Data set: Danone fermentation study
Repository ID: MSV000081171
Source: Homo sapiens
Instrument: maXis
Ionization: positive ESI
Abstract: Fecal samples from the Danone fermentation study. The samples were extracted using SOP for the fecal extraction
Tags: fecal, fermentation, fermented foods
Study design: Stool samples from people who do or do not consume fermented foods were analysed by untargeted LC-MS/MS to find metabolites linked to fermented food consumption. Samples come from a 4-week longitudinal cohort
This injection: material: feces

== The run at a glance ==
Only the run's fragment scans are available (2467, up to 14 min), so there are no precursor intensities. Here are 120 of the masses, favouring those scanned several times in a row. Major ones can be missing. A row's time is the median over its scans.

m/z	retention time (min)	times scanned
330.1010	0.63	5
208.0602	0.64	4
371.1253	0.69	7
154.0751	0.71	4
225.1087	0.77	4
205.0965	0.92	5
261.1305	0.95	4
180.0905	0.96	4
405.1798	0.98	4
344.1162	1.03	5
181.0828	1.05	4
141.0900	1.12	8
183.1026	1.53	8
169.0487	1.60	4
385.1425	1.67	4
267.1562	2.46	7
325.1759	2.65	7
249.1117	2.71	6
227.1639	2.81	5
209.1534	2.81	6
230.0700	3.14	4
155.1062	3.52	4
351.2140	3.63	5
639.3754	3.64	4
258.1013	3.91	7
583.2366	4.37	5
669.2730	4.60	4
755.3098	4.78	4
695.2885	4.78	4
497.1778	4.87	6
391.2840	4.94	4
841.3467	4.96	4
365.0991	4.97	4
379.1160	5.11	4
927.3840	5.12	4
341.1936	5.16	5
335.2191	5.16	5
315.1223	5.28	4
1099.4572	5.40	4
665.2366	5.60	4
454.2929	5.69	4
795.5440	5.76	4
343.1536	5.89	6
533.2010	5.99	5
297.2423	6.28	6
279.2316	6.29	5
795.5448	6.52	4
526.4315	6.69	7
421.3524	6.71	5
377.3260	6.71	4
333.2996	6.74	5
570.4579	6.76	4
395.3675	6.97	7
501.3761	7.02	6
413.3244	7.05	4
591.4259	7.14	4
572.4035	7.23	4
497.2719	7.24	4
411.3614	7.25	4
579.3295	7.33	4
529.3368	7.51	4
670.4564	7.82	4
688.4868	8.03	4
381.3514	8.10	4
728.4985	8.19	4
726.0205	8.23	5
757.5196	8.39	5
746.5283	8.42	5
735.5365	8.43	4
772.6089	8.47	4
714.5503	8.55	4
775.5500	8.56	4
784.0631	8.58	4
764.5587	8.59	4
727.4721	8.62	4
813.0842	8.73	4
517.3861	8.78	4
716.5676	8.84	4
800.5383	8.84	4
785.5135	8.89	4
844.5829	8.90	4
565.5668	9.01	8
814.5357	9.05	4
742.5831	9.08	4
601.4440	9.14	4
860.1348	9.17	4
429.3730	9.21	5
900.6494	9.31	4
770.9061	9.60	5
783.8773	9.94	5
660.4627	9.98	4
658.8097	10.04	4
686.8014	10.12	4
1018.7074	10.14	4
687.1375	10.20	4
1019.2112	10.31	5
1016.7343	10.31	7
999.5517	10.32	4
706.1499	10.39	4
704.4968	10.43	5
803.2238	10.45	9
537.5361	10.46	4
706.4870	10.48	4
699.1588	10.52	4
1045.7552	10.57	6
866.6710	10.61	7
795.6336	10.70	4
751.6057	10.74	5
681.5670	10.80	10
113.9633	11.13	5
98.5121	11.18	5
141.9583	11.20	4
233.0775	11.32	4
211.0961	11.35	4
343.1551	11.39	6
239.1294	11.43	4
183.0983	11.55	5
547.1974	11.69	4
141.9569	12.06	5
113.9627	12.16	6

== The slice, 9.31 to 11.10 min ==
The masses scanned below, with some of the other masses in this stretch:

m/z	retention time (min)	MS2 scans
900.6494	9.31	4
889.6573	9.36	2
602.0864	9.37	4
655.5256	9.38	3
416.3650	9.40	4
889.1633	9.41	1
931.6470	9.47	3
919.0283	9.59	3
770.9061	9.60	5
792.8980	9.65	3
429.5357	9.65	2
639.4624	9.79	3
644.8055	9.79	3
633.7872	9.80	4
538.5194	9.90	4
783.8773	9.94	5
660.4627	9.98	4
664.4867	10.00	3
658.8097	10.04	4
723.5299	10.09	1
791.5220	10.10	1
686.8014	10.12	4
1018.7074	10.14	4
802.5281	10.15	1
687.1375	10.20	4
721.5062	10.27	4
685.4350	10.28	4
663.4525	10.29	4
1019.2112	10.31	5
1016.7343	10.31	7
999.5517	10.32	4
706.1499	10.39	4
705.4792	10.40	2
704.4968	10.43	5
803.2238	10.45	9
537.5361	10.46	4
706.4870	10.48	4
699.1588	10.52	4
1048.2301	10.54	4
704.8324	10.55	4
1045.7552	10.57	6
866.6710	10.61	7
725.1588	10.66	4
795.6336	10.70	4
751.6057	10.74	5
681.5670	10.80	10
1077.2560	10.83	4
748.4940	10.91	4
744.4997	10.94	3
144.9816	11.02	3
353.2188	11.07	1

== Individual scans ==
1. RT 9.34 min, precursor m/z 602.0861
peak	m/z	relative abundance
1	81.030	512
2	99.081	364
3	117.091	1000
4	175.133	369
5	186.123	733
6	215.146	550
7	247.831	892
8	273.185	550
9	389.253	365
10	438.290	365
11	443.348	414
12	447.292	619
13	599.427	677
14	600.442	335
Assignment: Small ions: 117.091 C6H13O2+.

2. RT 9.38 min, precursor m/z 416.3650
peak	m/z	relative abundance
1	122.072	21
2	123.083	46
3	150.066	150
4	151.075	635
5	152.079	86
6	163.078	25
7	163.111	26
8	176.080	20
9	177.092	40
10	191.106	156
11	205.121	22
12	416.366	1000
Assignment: Formula candidates: C24H51NO2P+ 0.09.

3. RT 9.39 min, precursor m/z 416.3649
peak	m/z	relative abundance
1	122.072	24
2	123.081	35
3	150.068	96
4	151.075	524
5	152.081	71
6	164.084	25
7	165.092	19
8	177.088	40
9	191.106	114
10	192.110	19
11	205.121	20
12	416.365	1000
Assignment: Small ions: 123.081 C8H11O+. Formula candidates: C24H51NO2P+ 0.11.

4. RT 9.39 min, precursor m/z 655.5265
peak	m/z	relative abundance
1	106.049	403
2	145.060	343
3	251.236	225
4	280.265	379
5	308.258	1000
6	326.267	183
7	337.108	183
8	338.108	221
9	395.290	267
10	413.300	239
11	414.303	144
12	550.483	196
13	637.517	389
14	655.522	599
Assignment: C37H71N2O7+; most likely C37H70N2O7 as [M+H]+. No structure assigned.
Annotated peaks: 106.049 = C3H8NO3+; 145.060 = C5H9N2O3+; 251.236 = C17H31O+; 308.258 = C19H34NO2+; 326.267 = C19H36NO3+; 395.290 = C22H39N2O4+; 413.300 = C22H41N2O5+; 550.483 = C34H64NO4+ (loss of C3H7NO3); 637.517 = C37H69N2O6+ (loss of H2O); 655.522 = C37H71N2O7+ precursor

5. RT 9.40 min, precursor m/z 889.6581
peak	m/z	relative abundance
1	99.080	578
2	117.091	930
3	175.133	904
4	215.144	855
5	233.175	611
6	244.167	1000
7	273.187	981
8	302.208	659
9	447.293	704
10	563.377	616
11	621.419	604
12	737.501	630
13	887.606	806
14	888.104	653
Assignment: Small ions: 99.080 C6H11O+.

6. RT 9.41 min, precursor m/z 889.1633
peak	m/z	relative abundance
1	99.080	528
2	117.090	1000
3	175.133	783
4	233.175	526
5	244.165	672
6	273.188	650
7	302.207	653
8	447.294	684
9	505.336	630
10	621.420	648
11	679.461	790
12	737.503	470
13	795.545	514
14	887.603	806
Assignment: Not annotated.

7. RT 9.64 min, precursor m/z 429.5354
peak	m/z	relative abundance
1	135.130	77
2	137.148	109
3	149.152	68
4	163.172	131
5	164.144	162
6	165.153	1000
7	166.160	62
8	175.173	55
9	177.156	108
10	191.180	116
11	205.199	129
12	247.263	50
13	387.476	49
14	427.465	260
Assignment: Small ions: 166.160 C11H20N+, 164.144 C11H18N+.

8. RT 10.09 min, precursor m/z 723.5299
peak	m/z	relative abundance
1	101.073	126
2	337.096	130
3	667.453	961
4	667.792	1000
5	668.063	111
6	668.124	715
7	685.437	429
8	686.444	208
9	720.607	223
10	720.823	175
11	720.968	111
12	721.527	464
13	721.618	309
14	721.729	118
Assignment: No confident match or formula.

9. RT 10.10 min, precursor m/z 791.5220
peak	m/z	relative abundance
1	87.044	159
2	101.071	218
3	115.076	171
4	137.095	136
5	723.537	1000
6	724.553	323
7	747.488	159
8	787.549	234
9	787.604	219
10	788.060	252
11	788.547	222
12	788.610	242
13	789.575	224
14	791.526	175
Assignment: Small ions: 101.071 C4H9N2O+, 87.044 C4H7O2+.

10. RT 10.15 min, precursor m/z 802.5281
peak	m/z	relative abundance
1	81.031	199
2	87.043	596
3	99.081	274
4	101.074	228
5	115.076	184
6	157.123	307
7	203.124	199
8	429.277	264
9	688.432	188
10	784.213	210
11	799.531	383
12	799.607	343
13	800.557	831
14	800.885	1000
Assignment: Small ions: 115.076 C6H11O2+, 99.081 C6H11O+, 87.043 C4H7O2+.

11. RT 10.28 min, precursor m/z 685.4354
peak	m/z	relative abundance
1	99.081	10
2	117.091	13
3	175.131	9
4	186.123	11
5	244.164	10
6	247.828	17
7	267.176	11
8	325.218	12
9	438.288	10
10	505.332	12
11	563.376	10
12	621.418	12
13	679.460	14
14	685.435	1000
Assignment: Ion formula probably C42H63NaO4P+. Another ion of the same compound would help confirm this.

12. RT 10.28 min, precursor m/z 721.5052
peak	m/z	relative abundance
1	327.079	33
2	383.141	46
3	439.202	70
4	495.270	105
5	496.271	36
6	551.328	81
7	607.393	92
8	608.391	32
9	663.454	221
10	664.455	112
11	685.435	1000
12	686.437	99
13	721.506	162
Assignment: Ion formula probably C44H70N2O4P+. Another ion of the same compound would help confirm this. Some main peaks are unassigned, so the spectrum may be mixed.

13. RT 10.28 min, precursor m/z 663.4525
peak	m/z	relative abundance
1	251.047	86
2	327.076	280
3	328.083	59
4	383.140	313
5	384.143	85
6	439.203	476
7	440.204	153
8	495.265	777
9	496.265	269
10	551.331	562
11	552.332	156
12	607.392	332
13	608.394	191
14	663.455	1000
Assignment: [M+H]+, C42H63O4P, CC(C)(C)c1ccc(OP(=O)(Oc2ccc(C(C)(C)C)cc2C(C)(C)C)Oc2ccc(C(C)(C)C)cc2C(C)(C)C)c(C(C)(C)C)c1, Tris(2,4-di-tert-butylphenyl)phosphate [level 2].
Annotated peaks: 327.076 = C18H16O4P+; 383.140 = C22H24O4P+; 439.203 = C26H32O4P+; 495.265 = C30H40O4P+ (loss of C12H24); 607.392 = C38H56O4P+ (loss of C4H8); 608.394 = C38H57O4P+•

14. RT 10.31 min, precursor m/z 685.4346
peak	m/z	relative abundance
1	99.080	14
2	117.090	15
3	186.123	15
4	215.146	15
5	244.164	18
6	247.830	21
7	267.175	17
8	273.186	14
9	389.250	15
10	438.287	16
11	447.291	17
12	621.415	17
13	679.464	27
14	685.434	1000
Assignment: Comes out with scan 13, and together they fit one molecule, C42H63O4P, as [M+H]+ there and [M+Na]+ here. That would make the ion C42H63NaO4P+.

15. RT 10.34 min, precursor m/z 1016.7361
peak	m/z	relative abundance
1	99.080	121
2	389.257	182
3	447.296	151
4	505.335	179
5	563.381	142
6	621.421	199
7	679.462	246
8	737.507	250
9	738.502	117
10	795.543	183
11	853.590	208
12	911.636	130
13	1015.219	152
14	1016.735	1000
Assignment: Small ions: 99.080 C6H11O+.

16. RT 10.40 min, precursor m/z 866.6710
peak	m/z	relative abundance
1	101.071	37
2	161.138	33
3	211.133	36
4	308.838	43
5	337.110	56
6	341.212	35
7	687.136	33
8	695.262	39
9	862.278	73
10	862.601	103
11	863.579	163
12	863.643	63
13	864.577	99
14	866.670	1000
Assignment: Small ions: 101.071 C4H9N2O+.

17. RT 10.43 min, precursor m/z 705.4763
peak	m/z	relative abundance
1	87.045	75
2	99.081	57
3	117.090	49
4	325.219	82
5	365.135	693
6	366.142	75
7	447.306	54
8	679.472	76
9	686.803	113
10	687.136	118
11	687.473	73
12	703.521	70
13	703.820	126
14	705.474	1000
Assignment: Small ions: 99.081 C6H11O+, 87.045 C4H7O2+.

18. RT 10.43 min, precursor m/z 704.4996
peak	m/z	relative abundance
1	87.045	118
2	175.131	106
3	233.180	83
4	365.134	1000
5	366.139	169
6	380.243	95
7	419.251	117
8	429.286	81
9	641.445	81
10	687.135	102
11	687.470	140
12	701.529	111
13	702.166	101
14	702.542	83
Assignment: Precursor loses NH3 to 687.470. Small ions: 87.045 C4H7O2+. Formula candidates: C43H66N3O5+ 0.38.

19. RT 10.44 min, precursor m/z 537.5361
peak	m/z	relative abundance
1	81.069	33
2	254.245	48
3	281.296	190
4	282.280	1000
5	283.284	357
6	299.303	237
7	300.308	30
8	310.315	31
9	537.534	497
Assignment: Ion formula C34H69N2O2+; adduct and structure open. This scan alone may not settle the call.

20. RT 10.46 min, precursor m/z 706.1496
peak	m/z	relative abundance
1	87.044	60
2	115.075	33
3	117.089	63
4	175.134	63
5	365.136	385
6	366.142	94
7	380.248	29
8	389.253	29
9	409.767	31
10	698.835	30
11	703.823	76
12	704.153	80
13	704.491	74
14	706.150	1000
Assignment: Small ions: 115.075 C6H11O2+, 87.044 C4H7O2+.

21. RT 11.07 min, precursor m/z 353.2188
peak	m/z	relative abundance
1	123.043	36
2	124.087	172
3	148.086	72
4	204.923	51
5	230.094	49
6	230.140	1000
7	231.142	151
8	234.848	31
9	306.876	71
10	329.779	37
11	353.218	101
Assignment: Small ions: 148.086 C8H10N3+. Formula candidates: C17H29N4O4+ 0.09.

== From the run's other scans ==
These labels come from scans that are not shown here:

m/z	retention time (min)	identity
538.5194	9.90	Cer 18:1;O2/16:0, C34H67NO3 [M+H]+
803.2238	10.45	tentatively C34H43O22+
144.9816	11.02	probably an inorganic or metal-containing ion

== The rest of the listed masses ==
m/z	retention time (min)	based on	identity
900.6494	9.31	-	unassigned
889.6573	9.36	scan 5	unassigned
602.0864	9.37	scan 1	unassigned
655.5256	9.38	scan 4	probably C37H70N2O7 [M+H]+
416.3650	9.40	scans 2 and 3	unassigned
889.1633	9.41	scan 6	unassigned
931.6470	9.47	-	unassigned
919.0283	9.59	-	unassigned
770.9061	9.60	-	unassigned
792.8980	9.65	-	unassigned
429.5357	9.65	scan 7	unassigned
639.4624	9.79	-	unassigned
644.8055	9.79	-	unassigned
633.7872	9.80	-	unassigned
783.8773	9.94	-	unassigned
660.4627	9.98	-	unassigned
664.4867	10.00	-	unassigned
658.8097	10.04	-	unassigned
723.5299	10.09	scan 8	unassigned
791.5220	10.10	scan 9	unassigned
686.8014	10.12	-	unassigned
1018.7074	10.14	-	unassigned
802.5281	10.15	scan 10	unassigned
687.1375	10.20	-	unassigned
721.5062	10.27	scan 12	tentatively C44H70N2O4P+ (the spectrum may be mixed)
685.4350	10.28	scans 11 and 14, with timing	probably [M+Na]+ of the molecule that gives 663.4525 (putatively Tris(2,4-di-tert-butylphenyl)phosphate), usually a lab contaminant
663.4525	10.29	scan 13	putatively Tris(2,4-di-tert-butylphenyl)phosphate, C42H63O4P [M+H]+, usually a lab contaminant
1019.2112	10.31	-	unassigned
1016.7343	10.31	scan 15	unassigned
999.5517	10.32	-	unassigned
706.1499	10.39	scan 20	unassigned
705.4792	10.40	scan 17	unassigned
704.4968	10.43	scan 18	unassigned
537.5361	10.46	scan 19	probably C34H69N2O2+
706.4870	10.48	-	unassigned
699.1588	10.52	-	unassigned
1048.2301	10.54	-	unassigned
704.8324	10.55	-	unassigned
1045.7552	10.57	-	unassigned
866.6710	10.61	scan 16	unassigned
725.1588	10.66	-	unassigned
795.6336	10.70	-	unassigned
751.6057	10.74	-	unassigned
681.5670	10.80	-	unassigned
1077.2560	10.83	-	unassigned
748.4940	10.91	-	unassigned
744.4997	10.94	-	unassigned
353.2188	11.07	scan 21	unassigned

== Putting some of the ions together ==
- At 10.29 min, 2 masses probably come from one molecule, putatively Tris(2,4-di-tert-butylphenyl)phosphate (C42H63O4P), usually a lab contaminant: 663.4525 [M+H]+ and 685.4350 [M+Na]+.